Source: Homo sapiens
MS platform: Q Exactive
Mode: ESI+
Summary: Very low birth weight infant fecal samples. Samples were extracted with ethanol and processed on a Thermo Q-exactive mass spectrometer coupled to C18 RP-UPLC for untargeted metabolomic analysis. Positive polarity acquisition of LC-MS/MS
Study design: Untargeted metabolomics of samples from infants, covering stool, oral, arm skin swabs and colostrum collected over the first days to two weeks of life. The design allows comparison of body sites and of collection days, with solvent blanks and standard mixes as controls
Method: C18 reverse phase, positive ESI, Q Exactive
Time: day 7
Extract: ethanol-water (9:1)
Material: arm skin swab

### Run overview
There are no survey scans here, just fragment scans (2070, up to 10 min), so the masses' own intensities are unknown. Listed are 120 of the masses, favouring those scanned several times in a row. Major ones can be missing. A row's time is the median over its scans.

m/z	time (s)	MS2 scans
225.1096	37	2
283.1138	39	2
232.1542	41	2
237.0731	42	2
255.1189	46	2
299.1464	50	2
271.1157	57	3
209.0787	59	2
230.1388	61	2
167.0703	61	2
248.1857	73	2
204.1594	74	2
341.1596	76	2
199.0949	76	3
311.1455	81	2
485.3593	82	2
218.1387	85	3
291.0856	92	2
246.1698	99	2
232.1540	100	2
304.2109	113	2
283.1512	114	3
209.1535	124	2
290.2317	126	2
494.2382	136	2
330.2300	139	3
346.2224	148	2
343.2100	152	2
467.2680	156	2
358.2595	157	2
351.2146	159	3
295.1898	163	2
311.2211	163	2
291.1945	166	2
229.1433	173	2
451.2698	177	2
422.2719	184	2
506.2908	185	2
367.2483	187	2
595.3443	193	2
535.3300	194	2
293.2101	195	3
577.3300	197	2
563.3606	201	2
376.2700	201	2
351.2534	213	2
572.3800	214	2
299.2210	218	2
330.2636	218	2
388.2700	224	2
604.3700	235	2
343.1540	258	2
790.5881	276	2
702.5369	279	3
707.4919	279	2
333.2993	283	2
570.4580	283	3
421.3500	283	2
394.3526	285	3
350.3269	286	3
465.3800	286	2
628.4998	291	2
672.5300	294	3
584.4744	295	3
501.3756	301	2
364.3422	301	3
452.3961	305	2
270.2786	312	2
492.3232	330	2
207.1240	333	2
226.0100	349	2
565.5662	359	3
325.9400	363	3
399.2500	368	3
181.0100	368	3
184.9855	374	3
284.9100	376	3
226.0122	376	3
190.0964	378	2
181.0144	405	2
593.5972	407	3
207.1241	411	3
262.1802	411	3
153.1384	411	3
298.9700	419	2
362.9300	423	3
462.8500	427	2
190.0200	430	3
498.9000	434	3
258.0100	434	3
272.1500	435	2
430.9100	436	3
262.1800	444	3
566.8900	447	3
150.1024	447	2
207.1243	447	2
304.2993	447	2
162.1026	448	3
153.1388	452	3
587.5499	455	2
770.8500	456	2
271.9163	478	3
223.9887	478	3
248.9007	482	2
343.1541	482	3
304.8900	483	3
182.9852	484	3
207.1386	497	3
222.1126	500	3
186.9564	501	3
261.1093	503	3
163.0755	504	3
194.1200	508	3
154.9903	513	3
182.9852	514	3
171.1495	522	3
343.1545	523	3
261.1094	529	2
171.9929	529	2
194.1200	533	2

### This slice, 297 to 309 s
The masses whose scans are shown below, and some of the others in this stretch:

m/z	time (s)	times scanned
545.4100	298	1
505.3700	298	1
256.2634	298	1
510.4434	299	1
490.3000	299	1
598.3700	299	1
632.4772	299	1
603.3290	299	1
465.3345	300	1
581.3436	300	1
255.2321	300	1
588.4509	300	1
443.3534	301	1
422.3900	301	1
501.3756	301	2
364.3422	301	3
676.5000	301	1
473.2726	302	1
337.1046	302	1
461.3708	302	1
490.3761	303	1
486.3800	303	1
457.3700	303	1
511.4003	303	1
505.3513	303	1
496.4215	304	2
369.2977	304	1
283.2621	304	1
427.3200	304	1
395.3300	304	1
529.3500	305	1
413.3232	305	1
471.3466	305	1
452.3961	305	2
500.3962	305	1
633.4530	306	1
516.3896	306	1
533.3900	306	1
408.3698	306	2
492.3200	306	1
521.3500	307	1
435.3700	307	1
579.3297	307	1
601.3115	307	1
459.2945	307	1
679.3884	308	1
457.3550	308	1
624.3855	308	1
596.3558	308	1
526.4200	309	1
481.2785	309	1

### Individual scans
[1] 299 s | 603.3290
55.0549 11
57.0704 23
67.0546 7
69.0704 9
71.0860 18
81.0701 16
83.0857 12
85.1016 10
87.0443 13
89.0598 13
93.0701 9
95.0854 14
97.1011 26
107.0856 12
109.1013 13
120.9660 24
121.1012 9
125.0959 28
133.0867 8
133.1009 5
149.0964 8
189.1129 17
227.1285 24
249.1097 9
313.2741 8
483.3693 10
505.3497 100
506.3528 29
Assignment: Tentatively the lipid PA 25:1;O2 (C28H53O10P, [M+Na]+). Another ion of the same compound would help confirm this. (p = 0.55).
Fragment ions:
  m/z 505.3497 C28H50NaO6+
  m/z 313.2741 C19H37O3+
  m/z 249.1097 C12H18NaO4+
  m/z 227.1285 C12H19O4+
  m/z 189.1129 C9H17O4+
  m/z 149.0964 C10H13O+
  m/z 133.1009 C10H13+
  m/z 133.0867 C6H13O3+
  m/z 121.1012 C9H13+
  m/z 109.1013 C8H13+
  m/z 107.0856 C8H11+
  m/z 97.1011 C7H13+
  m/z 95.0854 C7H11+
  m/z 93.0701 C7H9+
  m/z 89.0598 C4H9O2+
  m/z 87.0443 C4H7O2+
  m/z 85.1016 C6H13+
  m/z 83.0857 C6H11+
  m/z 81.0701 C6H9+
  m/z 71.0860 C5H11+
  m/z 69.0704 C5H9+
  m/z 67.0546 C5H7+
  m/z 57.0704 C4H9+
  m/z 55.0549 C4H7+

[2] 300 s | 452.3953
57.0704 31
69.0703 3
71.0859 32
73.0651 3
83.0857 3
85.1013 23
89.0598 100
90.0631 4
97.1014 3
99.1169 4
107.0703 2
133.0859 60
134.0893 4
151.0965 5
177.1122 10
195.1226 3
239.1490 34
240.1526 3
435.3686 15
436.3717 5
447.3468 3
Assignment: [M+NH4]+ of C24H50O6; a weak lead is CCCCCCCCCCCCCCOCCOCCOCCOCCOCCO or something close to it. (p = 0.55).
Fragment ions:
  m/z 435.3686 C24H51O6+
  m/z 239.1490 C10H23O6+
  m/z 151.0965 C6H15O4+
  m/z 85.1013 C6H13+
  m/z 71.0859 C5H11+
  m/z 57.0704 C4H9+

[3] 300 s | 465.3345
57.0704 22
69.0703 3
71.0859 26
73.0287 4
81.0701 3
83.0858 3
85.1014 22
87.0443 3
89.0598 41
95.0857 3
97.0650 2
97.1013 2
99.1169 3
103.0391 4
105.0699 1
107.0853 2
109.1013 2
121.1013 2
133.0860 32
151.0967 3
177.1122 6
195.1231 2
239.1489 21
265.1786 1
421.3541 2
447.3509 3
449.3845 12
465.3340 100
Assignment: Tentative composition C29H46NaO3+. Another ion of the same compound would help confirm this. (p = 0.85).
Fragment ions:
  m/z 465.3340 C29H46NaO3+ precursor
  m/z 109.1013 C8H13+
  m/z 107.0853 C8H11+
  m/z 103.0391 C4H7O3+
  m/z 99.1169 C7H15+
  m/z 97.1013 C7H13+
  m/z 97.0650 C6H9O+
  m/z 95.0857 C7H11+
  m/z 87.0443 C4H7O2+
  m/z 85.1014 C6H13+
  m/z 83.0858 C6H11+
  m/z 81.0701 C6H9+
  m/z 73.0287 C3H5O2+
  m/z 71.0859 C5H11+
  m/z 69.0703 C5H9+
  m/z 57.0704 C4H9+

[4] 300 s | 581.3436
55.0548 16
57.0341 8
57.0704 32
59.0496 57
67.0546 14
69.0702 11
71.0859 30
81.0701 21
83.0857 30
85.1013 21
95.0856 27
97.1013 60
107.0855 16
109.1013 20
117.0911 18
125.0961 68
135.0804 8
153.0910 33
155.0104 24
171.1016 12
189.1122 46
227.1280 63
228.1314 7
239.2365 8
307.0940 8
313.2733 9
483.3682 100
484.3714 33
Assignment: Appears at about the same time as scan 1, and the two masses fit one molecule, C28H53O10P, as [M+Na]+ there and [M+H]+ here. Likely the lipid PA 25:1;O2 (C28H53O10P, [M+H]+). (p = 0.85).
Fragment ions:
  m/z 483.3682 C28H51O6+
  m/z 313.2733 C19H37O3+
  m/z 307.0940 C12H20O7P+
  m/z 239.2365 C16H31O+
  m/z 227.1280 C12H19O4+
  m/z 189.1122 C9H17O4+
  m/z 171.1016 C9H15O3+
  m/z 155.0104 C3H8O5P+
  m/z 153.0910 C9H13O2+
  m/z 135.0804 C9H11O+
  m/z 117.0911 C6H13O2+
  m/z 109.1013 C8H13+
  m/z 107.0855 C8H11+
  m/z 97.1013 C7H13+
  m/z 95.0856 C7H11+
  m/z 85.1013 C6H13+
  m/z 83.0857 C6H11+
  m/z 81.0701 C6H9+
  m/z 71.0859 C5H11+
  m/z 69.0702 C5H9+
  m/z 67.0546 C5H7+
  m/z 59.0496 C3H7O+
  m/z 57.0704 C4H9+
  m/z 57.0341 C3H5O+
  m/z 55.0548 C4H7+

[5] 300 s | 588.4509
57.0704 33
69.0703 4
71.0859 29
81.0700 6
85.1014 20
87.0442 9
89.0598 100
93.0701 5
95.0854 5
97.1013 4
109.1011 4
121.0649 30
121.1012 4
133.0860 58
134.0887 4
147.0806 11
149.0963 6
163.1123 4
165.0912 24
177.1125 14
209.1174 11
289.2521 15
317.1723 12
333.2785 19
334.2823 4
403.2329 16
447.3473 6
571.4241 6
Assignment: [M+NH4]+ of C32H58O8; a weak lead is CCCCCCCCCCCCc1ccc(OCCOCCOCCOCCOCCOCCOCCO)cc1 or something close to it. (p = 0.52).
Possible structures for C32H58O8 [M+NH4]+ (probability):
  CCCCCCCCCCCCc1ccc(OCCOCCOCCOCCOCCOCCOCCO)cc1 0.09
  CCCCCCCCCCC(C)c1ccc(OCCOCCOCCOCCOCCOCCOCCO)cc1 (in silico) 0.03
  not listed 0.88
Fragment ions:
  m/z 571.4241 C32H59O8+
  m/z 403.2329 C20H35O8+
  m/z 289.2521 C20H33O+
  m/z 209.1174 C12H17O3+
  m/z 165.0912 C10H13O2+
  m/z 163.1123 C11H15O+
  m/z 149.0963 C10H13O+
  m/z 147.0806 C10H11O+
  m/z 121.0649 C8H9O+
  m/z 109.1011 C8H13+
  m/z 95.0854 C7H11+
  m/z 93.0701 C7H9+
  m/z 87.0442 C4H7O2+
  m/z 85.1014 C6H13+
  m/z 81.0700 C6H9+
  m/z 71.0859 C5H11+
  m/z 69.0703 C5H9+
  m/z 57.0704 C4H9+

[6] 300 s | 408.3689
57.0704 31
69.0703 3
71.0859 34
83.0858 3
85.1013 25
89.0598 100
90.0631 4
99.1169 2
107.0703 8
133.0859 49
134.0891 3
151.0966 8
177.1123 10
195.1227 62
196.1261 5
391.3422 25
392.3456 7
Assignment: [M+NH4]+ of C22H46O5; a weak lead is 2-[2-[2-(2-tetradecoxyethoxy)ethoxy]ethoxy]ethanol, CCCCCCCCCCCCCCOCCOCCOCCOCCO or something close to it. (p = 0.69).
Fragment ions:
  m/z 391.3422 C22H47O5+
  m/z 195.1227 C8H19O5+
  m/z 151.0966 C6H15O4+
  m/z 107.0703 C4H11O3+
  m/z 85.1013 C6H13+
  m/z 71.0859 C5H11+
  m/z 57.0704 C4H9+

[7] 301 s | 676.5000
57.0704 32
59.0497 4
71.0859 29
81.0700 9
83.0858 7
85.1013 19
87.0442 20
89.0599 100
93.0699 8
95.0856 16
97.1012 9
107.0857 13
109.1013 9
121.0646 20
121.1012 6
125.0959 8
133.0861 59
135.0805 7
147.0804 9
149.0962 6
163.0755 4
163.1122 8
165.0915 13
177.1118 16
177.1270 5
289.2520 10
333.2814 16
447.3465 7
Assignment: [M+NH4]+ of C36H66O10; a weak lead is CCCCCCCCCCCCc1ccc(OCCOCCOCCOCCOCCOCCOCCOCCOCCO)cc1 or something close to it. (p = 0.52).
Possible structures for C36H66O10 [M+NH4]+ (probability):
  CCCCCCCCCCCCc1ccc(OCCOCCOCCOCCOCCOCCOCCOCCOCCO)cc1 0.31
  not listed 0.69
Fragment ions:
  m/z 289.2520 C20H33O+
  m/z 177.1270 C12H17O+
  m/z 165.0915 C10H13O2+
  m/z 163.1122 C11H15O+
  m/z 149.0962 C10H13O+
  m/z 147.0804 C10H11O+
  m/z 135.0805 C9H11O+
  m/z 121.1012 C9H13+
  m/z 121.0646 C8H9O+
  m/z 109.1013 C8H13+
  m/z 107.0857 C8H11+
  m/z 97.1012 C7H13+
  m/z 95.0856 C7H11+
  m/z 93.0699 C7H9+
  m/z 87.0442 C4H7O2+
  m/z 85.1013 C6H13+
  m/z 83.0858 C6H11+
  m/z 81.0700 C6H9+
  m/z 71.0859 C5H11+
  m/z 59.0497 C3H7O+
  m/z 57.0704 C4H9+

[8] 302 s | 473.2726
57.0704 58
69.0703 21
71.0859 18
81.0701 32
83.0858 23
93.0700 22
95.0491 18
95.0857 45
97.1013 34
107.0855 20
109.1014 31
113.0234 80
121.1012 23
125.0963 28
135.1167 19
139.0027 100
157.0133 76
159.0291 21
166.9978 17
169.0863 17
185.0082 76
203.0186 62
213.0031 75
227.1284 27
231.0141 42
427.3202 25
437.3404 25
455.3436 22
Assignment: Likely formula C24H40O9 ([M+H]+, ion C24H41O9+). This scan alone may not settle the call. (p = 0.74).
Fragment ions:
  m/z 231.0141 C8H7O8+
  m/z 227.1284 C12H19O4+
  m/z 213.0031 C8H5O7+
  m/z 203.0186 C7H7O7+
  m/z 185.0082 C7H5O6+
  m/z 169.0863 C9H13O3+
  m/z 159.0291 C6H7O5+
  m/z 157.0133 C6H5O5+
  m/z 135.1167 C10H15+
  m/z 121.1012 C9H13+
  m/z 113.0234 C5H5O3+
  m/z 109.1014 C8H13+
  m/z 107.0855 C8H11+
  m/z 97.1013 C7H13+
  m/z 95.0857 C7H11+
  m/z 95.0491 C6H7O+
  m/z 93.0700 C7H9+
  m/z 83.0858 C6H11+
  m/z 81.0701 C6H9+
  m/z 71.0859 C5H11+
  m/z 69.0703 C5H9+
  m/z 57.0704 C4H9+

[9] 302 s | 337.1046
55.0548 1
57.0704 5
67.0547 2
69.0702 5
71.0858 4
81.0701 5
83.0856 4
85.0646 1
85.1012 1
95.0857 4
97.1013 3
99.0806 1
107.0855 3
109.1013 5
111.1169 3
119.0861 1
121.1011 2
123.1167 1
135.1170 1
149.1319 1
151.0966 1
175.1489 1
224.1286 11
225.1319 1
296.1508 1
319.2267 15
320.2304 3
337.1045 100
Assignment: Likely formula C18H18O5 ([M+Na]+, ion C18H18NaO5+). (p = 0.73).
Fragment ions:
  m/z 337.1045 C18H18NaO5+ precursor
  m/z 135.1170 C10H15+
  m/z 121.1011 C9H13+
  m/z 119.0861 C9H11+
  m/z 109.1013 C8H13+
  m/z 107.0855 C8H11+
  m/z 99.0806 C6H11O+
  m/z 97.1013 C7H13+
  m/z 95.0857 C7H11+
  m/z 85.1012 C6H13+
  m/z 85.0646 C5H9O+
  m/z 83.0856 C6H11+
  m/z 81.0701 C6H9+
  m/z 71.0858 C5H11+
  m/z 69.0702 C5H9+
  m/z 67.0547 C5H7+
  m/z 57.0704 C4H9+
  m/z 55.0548 C4H7+

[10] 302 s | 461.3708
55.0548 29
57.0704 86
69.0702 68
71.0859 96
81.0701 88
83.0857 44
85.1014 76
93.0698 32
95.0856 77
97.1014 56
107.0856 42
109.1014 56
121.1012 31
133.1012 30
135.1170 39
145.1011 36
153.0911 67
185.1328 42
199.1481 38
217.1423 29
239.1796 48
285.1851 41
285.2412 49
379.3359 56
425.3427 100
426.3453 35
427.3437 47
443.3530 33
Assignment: Low-mass fragments fit 145.1011 C11H13+, 135.1170 C10H15+, 133.1012 C10H13+, 121.1012 C9H13+, 109.1014 C8H13+, 107.0856 C8H11+, 97.1014 C7H13+, 95.0856 C7H11+, 93.0698 C7H9+, 85.1014 C6H13+, 83.0857 C6H11+, 81.0701 C6H9+, 71.0859 C5H11+, 69.0702 C5H9+, 57.0704 C4H9+, 55.0548 C4H7+. Formula: undetermined. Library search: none.

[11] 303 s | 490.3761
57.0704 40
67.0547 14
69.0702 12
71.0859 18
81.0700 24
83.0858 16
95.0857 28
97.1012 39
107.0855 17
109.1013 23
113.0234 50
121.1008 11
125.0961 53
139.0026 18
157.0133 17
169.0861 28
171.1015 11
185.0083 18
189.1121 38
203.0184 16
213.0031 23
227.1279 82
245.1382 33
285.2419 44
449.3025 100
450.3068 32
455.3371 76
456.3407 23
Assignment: Ion formula C26H52NO7+; adduct and structure open. (p = 1.00).
Fragment ions:
  m/z 455.3371 C26H47O6+
  m/z 285.2419 C17H33O3+
  m/z 245.1382 C12H21O5+
  m/z 227.1279 C12H19O4+
  m/z 189.1121 C9H17O4+
  m/z 171.1015 C9H15O3+
  m/z 169.0861 C9H13O3+
  m/z 157.0133 C6H5O5+
  m/z 121.1008 C9H13+
  m/z 113.0234 C5H5O3+
  m/z 109.1013 C8H13+
  m/z 107.0855 C8H11+
  m/z 97.1012 C7H13+
  m/z 95.0857 C7H11+
  m/z 83.0858 C6H11+
  m/z 81.0700 C6H9+
  m/z 71.0859 C5H11+
  m/z 69.0702 C5H9+
  m/z 67.0547 C5H7+
  m/z 57.0704 C4H9+

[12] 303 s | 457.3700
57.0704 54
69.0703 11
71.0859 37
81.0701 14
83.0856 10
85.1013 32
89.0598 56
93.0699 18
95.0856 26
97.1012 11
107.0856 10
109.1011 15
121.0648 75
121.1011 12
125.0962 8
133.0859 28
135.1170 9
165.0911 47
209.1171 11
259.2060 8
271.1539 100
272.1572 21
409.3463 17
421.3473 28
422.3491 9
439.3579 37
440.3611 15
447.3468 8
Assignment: Tentative composition C30H49O3+. This scan alone may not settle the call. (p = 0.59).
Fragment ions:
  m/z 439.3579 C30H47O2+
  m/z 421.3473 C30H45O+
  m/z 409.3463 C29H45O+
  m/z 259.2060 C18H27O+
  m/z 209.1171 C12H17O3+
  m/z 165.0911 C10H13O2+
  m/z 135.1170 C10H15+
  m/z 121.1011 C9H13+
  m/z 121.0648 C8H9O+
  m/z 109.1011 C8H13+
  m/z 107.0856 C8H11+
  m/z 97.1012 C7H13+
  m/z 95.0856 C7H11+
  m/z 93.0699 C7H9+
  m/z 85.1013 C6H13+
  m/z 83.0856 C6H11+
  m/z 81.0701 C6H9+
  m/z 71.0859 C5H11+
  m/z 69.0703 C5H9+
  m/z 57.0704 C4H9+

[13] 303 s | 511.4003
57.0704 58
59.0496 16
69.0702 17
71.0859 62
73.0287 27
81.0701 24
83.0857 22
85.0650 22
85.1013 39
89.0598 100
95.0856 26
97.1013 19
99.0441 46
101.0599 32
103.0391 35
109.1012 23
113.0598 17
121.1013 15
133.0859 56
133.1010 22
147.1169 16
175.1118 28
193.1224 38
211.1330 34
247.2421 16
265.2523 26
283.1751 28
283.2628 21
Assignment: Ranked ion formulas (unconfirmed): C30H55O6+ 0.71. If right, neutral C30H54O6, [M+H]+. If C30H55O6+: assigned ions: 283.2628 C18H35O2+, 265.2523 C18H33O+, 247.2421 C18H31+, 211.1330 C12H19O3+, 193.1224 C12H17O2+, 175.1118 C12H15O+, 147.1169 C11H15+, 133.1010 C10H13+, 121.1013 C9H13+, 113.0598 C6H9O2+, 109.1012 C8H13+, 103.0391 C4H7O3+, 101.0599 C5H9O2+, 99.0441 C5H7O2+, 97.1013 C7H13+, 95.0856 C7H11+, 85.1013 C6H13+, 85.0650 C5H9O+, 83.0857 C6H11+, 81.0701 C6H9+, 73.0287 C3H5O2+, 71.0859 C5H11+, 69.0702 C5H9+, 59.0496 C3H7O+, 57.0704 C4H9+. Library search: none.

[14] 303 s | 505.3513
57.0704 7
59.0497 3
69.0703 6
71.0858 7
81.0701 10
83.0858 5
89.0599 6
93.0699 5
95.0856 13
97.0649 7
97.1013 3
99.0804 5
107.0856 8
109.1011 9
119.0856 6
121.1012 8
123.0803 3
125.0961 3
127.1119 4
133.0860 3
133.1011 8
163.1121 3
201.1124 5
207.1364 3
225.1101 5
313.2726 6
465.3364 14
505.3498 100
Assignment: Tentative composition C30H49O6+. This scan alone may not settle the call. (p = 0.66).
Fragment ions:
  m/z 505.3498 C30H49O6+ precursor
  m/z 313.2726 C19H37O3+
  m/z 201.1124 C10H17O4+
  m/z 163.1121 C11H15O+
  m/z 133.1011 C10H13+
  m/z 127.1119 C8H15O+
  m/z 121.1012 C9H13+
  m/z 119.0856 C9H11+
  m/z 109.1011 C8H13+
  m/z 107.0856 C8H11+
  m/z 99.0804 C6H11O+
  m/z 97.1013 C7H13+
  m/z 97.0649 C6H9O+
  m/z 95.0856 C7H11+
  m/z 93.0699 C7H9+
  m/z 83.0858 C6H11+
  m/z 81.0701 C6H9+
  m/z 71.0858 C5H11+
  m/z 69.0703 C5H9+
  m/z 59.0497 C3H7O+
  m/z 57.0704 C4H9+

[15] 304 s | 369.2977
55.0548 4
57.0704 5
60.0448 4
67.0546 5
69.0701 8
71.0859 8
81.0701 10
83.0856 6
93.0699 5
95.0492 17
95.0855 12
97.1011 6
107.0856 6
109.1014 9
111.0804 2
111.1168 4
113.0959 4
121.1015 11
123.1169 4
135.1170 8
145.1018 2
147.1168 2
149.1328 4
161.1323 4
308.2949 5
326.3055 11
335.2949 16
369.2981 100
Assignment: Tentative composition C22H41O4+. This scan alone may not settle the call. (p = 0.56).
Fragment ions:
  m/z 369.2981 C22H41O4+ precursor
  m/z 161.1323 C12H17+
  m/z 149.1328 C11H17+
  m/z 147.1168 C11H15+
  m/z 145.1018 C11H13+
  m/z 135.1170 C10H15+
  m/z 123.1169 C9H15+
  m/z 121.1015 C9H13+
  m/z 113.0959 C7H13O+
  m/z 111.1168 C8H15+
  m/z 111.0804 C7H11O+
  m/z 109.1014 C8H13+
  m/z 107.0856 C8H11+
  m/z 97.1011 C7H13+
  m/z 95.0855 C7H11+
  m/z 95.0492 C6H7O+
  m/z 93.0699 C7H9+
  m/z 83.0856 C6H11+
  m/z 81.0701 C6H9+
  m/z 71.0859 C5H11+
  m/z 69.0701 C5H9+
  m/z 67.0546 C5H7+
  m/z 57.0704 C4H9+
  m/z 55.0548 C4H7+

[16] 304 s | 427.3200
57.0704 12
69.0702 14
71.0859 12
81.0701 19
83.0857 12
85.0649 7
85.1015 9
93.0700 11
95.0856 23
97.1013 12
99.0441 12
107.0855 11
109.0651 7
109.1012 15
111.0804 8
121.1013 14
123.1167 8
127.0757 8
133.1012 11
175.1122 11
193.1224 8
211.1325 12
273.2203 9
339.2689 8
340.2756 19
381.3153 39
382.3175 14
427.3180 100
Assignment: Tentative composition C28H43O3+. This scan alone may not settle the call. (p = 0.88).
Fragment ions:
  m/z 427.3180 C28H43O3+ precursor
  m/z 381.3153 C27H41O+
  m/z 340.2756 C24H36O+•
  m/z 339.2689 C24H35O+
  m/z 273.2203 C19H29O+
  m/z 211.1325 C12H19O3+
  m/z 193.1224 C12H17O2+
  m/z 175.1122 C12H15O+
  m/z 133.1012 C10H13+
  m/z 127.0757 C7H11O2+
  m/z 123.1167 C9H15+
  m/z 121.1013 C9H13+
  m/z 111.0804 C7H11O+
  m/z 109.1012 C8H13+
  m/z 109.0651 C7H9O+
  m/z 107.0855 C8H11+
  m/z 99.0441 C5H7O2+
  m/z 97.1013 C7H13+
  m/z 95.0856 C7H11+
  m/z 93.0700 C7H9+
  m/z 85.1015 C6H13+
  m/z 85.0649 C5H9O+
  m/z 83.0857 C6H11+
  m/z 81.0701 C6H9+
  m/z 71.0859 C5H11+
  m/z 69.0702 C5H9+
  m/z 57.0704 C4H9+

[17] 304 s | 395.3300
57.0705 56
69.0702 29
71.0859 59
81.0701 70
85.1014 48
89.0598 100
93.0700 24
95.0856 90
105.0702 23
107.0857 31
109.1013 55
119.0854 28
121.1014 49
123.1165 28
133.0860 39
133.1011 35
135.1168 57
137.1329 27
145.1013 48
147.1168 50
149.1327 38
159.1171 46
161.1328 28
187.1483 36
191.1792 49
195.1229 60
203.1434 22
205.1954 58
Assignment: Tentative composition C28H43O+. The call may need more than this one scan. (p = 0.60).
Fragment ions:
  m/z 205.1954 C15H25+
  m/z 203.1434 C14H19O+
  m/z 191.1792 C14H23+
  m/z 187.1483 C14H19+
  m/z 161.1328 C12H17+
  m/z 159.1171 C12H15+
  m/z 149.1327 C11H17+
  m/z 147.1168 C11H15+
  m/z 145.1013 C11H13+
  m/z 137.1329 C10H17+
  m/z 135.1168 C10H15+
  m/z 133.1011 C10H13+
  m/z 123.1165 C9H15+
  m/z 121.1014 C9H13+
  m/z 119.0854 C9H11+
  m/z 109.1013 C8H13+
  m/z 107.0857 C8H11+
  m/z 105.0702 C8H9+
  m/z 95.0856 C7H11+
  m/z 93.0700 C7H9+
  m/z 85.1014 C6H13+
  m/z 81.0701 C6H9+
  m/z 71.0859 C5H11+
  m/z 69.0702 C5H9+
  m/z 57.0705 C4H9+

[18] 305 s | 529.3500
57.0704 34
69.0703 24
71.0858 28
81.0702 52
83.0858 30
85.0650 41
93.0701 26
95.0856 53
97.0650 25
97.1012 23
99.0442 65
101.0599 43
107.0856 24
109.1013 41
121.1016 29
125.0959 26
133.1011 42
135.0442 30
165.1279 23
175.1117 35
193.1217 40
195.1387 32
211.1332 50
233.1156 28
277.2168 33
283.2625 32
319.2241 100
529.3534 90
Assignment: Likely formula C30H50O6 ([M+Na]+, ion C30H50NaO6+). (p = 0.78).
Fragment ions:
  m/z 529.3534 C30H50NaO6+ precursor
  m/z 319.2241 C18H32NaO3+
  m/z 283.2625 C18H35O2+
  m/z 277.2168 C18H29O2+
  m/z 211.1332 C12H19O3+
  m/z 195.1387 C12H19O2+
  m/z 193.1217 C12H17O2+
  m/z 175.1117 C12H15O+
  m/z 165.1279 C11H17O+
  m/z 135.0442 C8H7O2+
  m/z 133.1011 C10H13+
  m/z 121.1016 C9H13+
  m/z 109.1013 C8H13+
  m/z 107.0856 C8H11+
  m/z 101.0599 C5H9O2+
  m/z 99.0442 C5H7O2+
  m/z 97.1012 C7H13+
  m/z 97.0650 C6H9O+
  m/z 95.0856 C7H11+
  m/z 93.0701 C7H9+
  m/z 85.0650 C5H9O+
  m/z 83.0858 C6H11+
  m/z 81.0702 C6H9+
  m/z 71.0858 C5H11+
  m/z 69.0703 C5H9+
  m/z 57.0704 C4H9+

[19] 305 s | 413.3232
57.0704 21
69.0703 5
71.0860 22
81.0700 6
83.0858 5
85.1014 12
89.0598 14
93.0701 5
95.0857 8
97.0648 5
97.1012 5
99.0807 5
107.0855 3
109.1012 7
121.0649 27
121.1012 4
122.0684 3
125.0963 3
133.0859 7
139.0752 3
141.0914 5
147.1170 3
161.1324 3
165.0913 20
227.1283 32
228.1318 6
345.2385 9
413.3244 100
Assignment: Appears at about the same time as scan 6, and the two masses fit one molecule, C22H46O5, as [M+NH4]+ there and [M+Na]+ here. That would make the ion C22H46NaO5+.
Fragment ions:
  m/z 413.3244 C22H46NaO5+ precursor
  m/z 161.1324 C12H17+
  m/z 147.1170 C11H15+
  m/z 141.0914 C8H13O2+
  m/z 139.0752 C8H11O2+
  m/z 121.1012 C9H13+
  m/z 121.0649 C8H9O+
  m/z 109.1012 C8H13+
  m/z 107.0855 C8H11+
  m/z 99.0807 C6H11O+
  m/z 97.1012 C7H13+
  m/z 97.0648 C6H9O+
  m/z 95.0857 C7H11+
  m/z 93.0701 C7H9+
  m/z 85.1014 C6H13+
  m/z 83.0858 C6H11+
  m/z 81.0700 C6H9+
  m/z 71.0860 C5H11+
  m/z 69.0703 C5H9+
  m/z 57.0704 C4H9+

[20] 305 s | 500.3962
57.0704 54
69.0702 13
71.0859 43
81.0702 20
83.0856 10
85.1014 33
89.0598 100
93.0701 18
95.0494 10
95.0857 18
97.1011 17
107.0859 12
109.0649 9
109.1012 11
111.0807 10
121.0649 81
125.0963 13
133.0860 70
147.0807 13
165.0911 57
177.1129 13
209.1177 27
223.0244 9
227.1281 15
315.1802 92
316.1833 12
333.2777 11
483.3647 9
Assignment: Likely formula C28H50O6 ([M+NH4]+, ion C28H54NO6+). This scan alone may not settle the call. (p = 0.76).
Fragment ions:
  m/z 483.3647 C28H51O6+
  m/z 315.1802 C16H27O6+
  m/z 227.1281 C12H19O4+
  m/z 209.1177 C12H17O3+
  m/z 165.0911 C10H13O2+
  m/z 147.0807 C10H11O+
  m/z 121.0649 C8H9O+
  m/z 111.0807 C7H11O+
  m/z 109.1012 C8H13+
  m/z 109.0649 C7H9O+
  m/z 107.0859 C8H11+
  m/z 97.1011 C7H13+
  m/z 95.0857 C7H11+
  m/z 95.0494 C6H7O+
  m/z 93.0701 C7H9+
  m/z 85.1014 C6H13+
  m/z 83.0856 C6H11+
  m/z 81.0702 C6H9+
  m/z 71.0859 C5H11+
  m/z 69.0702 C5H9+
  m/z 57.0704 C4H9+

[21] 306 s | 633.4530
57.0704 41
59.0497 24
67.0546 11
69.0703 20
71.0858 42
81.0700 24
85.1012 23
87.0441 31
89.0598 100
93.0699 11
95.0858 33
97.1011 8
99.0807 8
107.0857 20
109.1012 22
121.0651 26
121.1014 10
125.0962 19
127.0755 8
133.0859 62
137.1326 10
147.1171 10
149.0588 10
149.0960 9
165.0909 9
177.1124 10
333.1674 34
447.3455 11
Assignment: [M+Na]+ of C32H66O10; a weak lead is CCCCCCCCCCCCOCCCCOCCOCCOCCOCCOCCOCCOCCOCCO or something close to it. Another ion of the same compound would help confirm this. (p = 0.50).
Fragment ions:
  m/z 177.1124 C8H17O4+
  m/z 165.0909 C10H13O2+
  m/z 149.0960 C10H13O+
  m/z 149.0588 C9H9O2+
  m/z 147.1171 C11H15+
  m/z 137.1326 C10H17+
  m/z 133.0859 C6H13O3+
  m/z 127.0755 C7H11O2+
  m/z 121.1014 C9H13+
  m/z 121.0651 C8H9O+
  m/z 109.1012 C8H13+
  m/z 107.0857 C8H11+
  m/z 99.0807 C6H11O+
  m/z 97.1011 C7H13+
  m/z 95.0858 C7H11+
  m/z 93.0699 C7H9+
  m/z 89.0598 C4H9O2+
  m/z 87.0441 C4H7O2+
  m/z 85.1012 C6H13+
  m/z 81.0700 C6H9+
  m/z 71.0858 C5H11+
  m/z 69.0703 C5H9+
  m/z 67.0546 C5H7+
  m/z 59.0497 C3H7O+
  m/z 57.0704 C4H9+

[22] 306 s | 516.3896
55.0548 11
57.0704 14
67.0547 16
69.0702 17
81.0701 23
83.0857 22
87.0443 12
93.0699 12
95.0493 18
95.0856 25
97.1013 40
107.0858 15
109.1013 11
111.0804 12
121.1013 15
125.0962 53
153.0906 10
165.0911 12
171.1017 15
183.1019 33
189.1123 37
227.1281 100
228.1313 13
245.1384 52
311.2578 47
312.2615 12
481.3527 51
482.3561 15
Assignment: Tentative composition C28H54NO7+.
Fragment ions:
  m/z 481.3527 C28H49O6+
  m/z 311.2578 C19H35O3+
  m/z 245.1384 C12H21O5+
  m/z 227.1281 C12H19O4+
  m/z 189.1123 C9H17O4+
  m/z 183.1019 C10H15O3+
  m/z 171.1017 C9H15O3+
  m/z 165.0911 C10H13O2+
  m/z 153.0906 C9H13O2+
  m/z 121.1013 C9H13+
  m/z 111.0804 C7H11O+
  m/z 109.1013 C8H13+
  m/z 107.0858 C8H11+
  m/z 97.1013 C7H13+
  m/z 95.0856 C7H11+
  m/z 95.0493 C6H7O+
  m/z 93.0699 C7H9+
  m/z 87.0443 C4H7O2+
  m/z 83.0857 C6H11+
  m/z 81.0701 C6H9+
  m/z 69.0702 C5H9+
  m/z 67.0547 C5H7+
  m/z 57.0704 C4H9+
  m/z 55.0548 C4H7+

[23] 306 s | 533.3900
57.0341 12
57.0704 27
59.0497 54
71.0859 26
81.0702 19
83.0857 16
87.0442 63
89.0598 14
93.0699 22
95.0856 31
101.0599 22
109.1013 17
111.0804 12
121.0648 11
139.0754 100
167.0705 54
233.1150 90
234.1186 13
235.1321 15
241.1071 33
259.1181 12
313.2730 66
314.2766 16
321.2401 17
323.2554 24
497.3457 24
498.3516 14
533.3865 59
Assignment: Neutral losses: H2O + NH3 to 498.3516. Low-mass fragments fit 109.1013 C8H13+, 95.0856 C7H11+, 93.0699 C7H9+, 89.0598 C4H9O2+, 87.0442 C4H7O2+, 83.0857 C6H11+, 81.0702 C6H9+, 71.0859 C5H11+, 59.0497 C3H7O+, 57.0704 C4H9+, 57.0341 C3H5O+. Formula: undetermined. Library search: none.

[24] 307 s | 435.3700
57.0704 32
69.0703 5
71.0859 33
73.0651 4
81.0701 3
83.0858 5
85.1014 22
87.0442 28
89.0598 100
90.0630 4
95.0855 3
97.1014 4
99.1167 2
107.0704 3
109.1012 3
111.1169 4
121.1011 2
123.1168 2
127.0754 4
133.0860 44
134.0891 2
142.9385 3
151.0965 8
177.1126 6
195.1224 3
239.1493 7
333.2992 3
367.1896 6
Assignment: Elutes with scan 2, and together they fit one molecule, C24H50O6, as [M+NH4]+ there and [M+H]+ here. [M+H]+ of C24H50O6; a weak lead is CCCCCCCCCCCCCCOCCOCCOCCOCCOCCO or something close to it. (p = 0.53).
Fragment ions:
  m/z 239.1493 C10H23O6+
  m/z 151.0965 C6H15O4+
  m/z 127.0754 C7H11O2+
  m/z 97.1014 C7H13+
  m/z 87.0442 C4H7O2+
  m/z 85.1014 C6H13+
  m/z 83.0858 C6H11+
  m/z 71.0859 C5H11+
  m/z 69.0703 C5H9+
  m/z 57.0704 C4H9+

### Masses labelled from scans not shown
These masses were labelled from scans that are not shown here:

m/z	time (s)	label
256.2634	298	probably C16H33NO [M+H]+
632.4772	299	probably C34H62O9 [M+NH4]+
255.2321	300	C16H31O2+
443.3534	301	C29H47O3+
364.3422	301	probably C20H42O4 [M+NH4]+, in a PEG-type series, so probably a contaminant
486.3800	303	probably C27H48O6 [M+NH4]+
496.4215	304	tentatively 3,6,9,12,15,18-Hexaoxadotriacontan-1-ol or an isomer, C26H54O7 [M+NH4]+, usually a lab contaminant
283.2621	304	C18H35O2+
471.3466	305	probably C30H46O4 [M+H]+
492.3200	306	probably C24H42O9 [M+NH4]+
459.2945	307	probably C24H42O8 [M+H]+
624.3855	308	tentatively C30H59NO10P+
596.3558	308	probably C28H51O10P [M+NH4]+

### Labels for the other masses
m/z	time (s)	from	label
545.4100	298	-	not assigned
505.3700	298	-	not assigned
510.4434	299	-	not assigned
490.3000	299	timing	probably [M+NH4]+ of the molecule that gives 473.2726 (C24H40O9)
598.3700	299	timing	probably [M+NH4]+ of the molecule that gives 581.3436 (likely PA 25:1;O2)
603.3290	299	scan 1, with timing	probably [M+Na]+ of the molecule that gives 581.3436 (likely PA 25:1;O2)
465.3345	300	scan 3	tentatively C29H46NaO3+
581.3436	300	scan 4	likely PA 25:1;O2, C28H53O10P [M+H]+
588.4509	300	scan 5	tentatively CCCCCCCCCCCCc1ccc(OCCOCCOCCOCCOCCOCCOCCO)cc1 or an isomer, C32H58O8 [M+NH4]+, usually a lab contaminant
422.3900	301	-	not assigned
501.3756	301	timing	probably [M+Na]+ of the molecule that gives 496.4215 (tentatively 3,6,9,12,15,18-Hexaoxadotriacontan-1-ol or an isomer), usually a lab contaminant
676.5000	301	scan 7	tentatively CCCCCCCCCCCCc1ccc(OCCOCCOCCOCCOCCOCCOCCOCCOCCO)cc1 or an isomer, C36H66O10 [M+NH4]+, usually a lab contaminant
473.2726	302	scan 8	probably C24H40O9 [M+H]+
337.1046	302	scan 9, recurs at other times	probably C18H18O5 [M+Na]+ (perhaps background, or a peak's tail)
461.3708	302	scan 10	not assigned
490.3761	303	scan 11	C26H52NO7+
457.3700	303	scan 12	tentatively C30H49O3+
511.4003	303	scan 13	not assigned
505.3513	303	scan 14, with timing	tentatively C30H49O6+, though it may just be [M+Na]+ of the molecule that gives 500.3962 (C28H50O6)
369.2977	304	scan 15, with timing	tentatively C22H41O4+, though it may just be [M+Na]+ of the molecule that gives 364.3422 (C20H42O4)
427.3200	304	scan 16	tentatively C28H43O3+
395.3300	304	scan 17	tentatively C28H43O+
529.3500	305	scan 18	probably C30H50O6 [M+Na]+
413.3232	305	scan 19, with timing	probably [M+Na]+ of the molecule that gives 408.3698 (C22H46O5), usually a lab contaminant
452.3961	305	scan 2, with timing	probably [M+NH4]+ of the molecule that gives 435.3700 (tentatively CCCCCCCCCCCCCCOCCOCCOCCOCCOCCO or an isomer), usually a lab contaminant
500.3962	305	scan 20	probably C28H50O6 [M+NH4]+
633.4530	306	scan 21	tentatively CCCCCCCCCCCCOCCCCOCCOCCOCCOCCOCCOCCOCCOCCO or an isomer, C32H66O10 [M+Na]+, usually a lab contaminant
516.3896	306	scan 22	tentatively C28H54NO7+
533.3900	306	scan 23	not assigned
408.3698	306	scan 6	tentatively 2-[2-[2-(2-tetradecoxyethoxy)ethoxy]ethoxy]ethanol or an isomer, C22H46O5 [M+NH4]+, usually a lab contaminant
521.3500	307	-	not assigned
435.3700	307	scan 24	tentatively CCCCCCCCCCCCCCOCCOCCOCCOCCOCCO or an isomer, C24H50O6 [M+H]+, usually a lab contaminant
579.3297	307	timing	probably [M+H]+ of the molecule that gives 596.3558 (C28H51O10P)
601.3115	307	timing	probably [M+Na]+ of the molecule that gives 596.3558 (C28H51O10P)
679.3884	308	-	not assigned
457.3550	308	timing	probably [M+Na]+ of the molecule that gives 435.3700 (tentatively CCCCCCCCCCCCCCOCCOCCOCCOCCOCCO or an isomer), usually a lab contaminant
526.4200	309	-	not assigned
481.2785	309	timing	probably [M+Na]+ of the molecule that gives 459.2945 (C24H42O8)

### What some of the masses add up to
- At 300 s, 3 masses probably come from one molecule, likely PA 25:1;O2 (C28H53O10P): 581.3436 [M+H]+, 603.3290 [M+Na]+ and 598.3700 [M+NH4]+.
- At 302 s, 2 masses probably come from one molecule, C24H40O9: 473.2726 [M+H]+ and 490.3000 [M+NH4]+.
- At 304 s, 2 masses probably come from one molecule, tentatively 3,6,9,12,15,18-Hexaoxadotriacontan-1-ol or an isomer (C26H54O7), usually a lab contaminant: 496.4215 [M+NH4]+ and 501.3756 [M+Na]+.
- At 306 s, 2 masses probably come from one molecule, tentatively 2-[2-[2-(2-tetradecoxyethoxy)ethoxy]ethoxy]ethanol or an isomer (C22H46O5), usually a lab contaminant: 408.3698 [M+NH4]+ and 413.3232 [M+Na]+.
- At 307 s, 3 masses probably come from one molecule, tentatively CCCCCCCCCCCCCCOCCOCCOCCOCCOCCO or an isomer (C24H50O6), usually a lab contaminant: 435.3700 [M+H]+, 457.3550 [M+Na]+ and 452.3961 [M+NH4]+.
- At 307 s, 2 masses probably come from one molecule, C24H42O8: 459.2945 [M+H]+ and 481.2785 [M+Na]+.
- At 308 s, 3 masses probably come from one molecule, C28H51O10P: 596.3558 [M+NH4]+, 579.3297 [M+H]+ and 601.3115 [M+Na]+.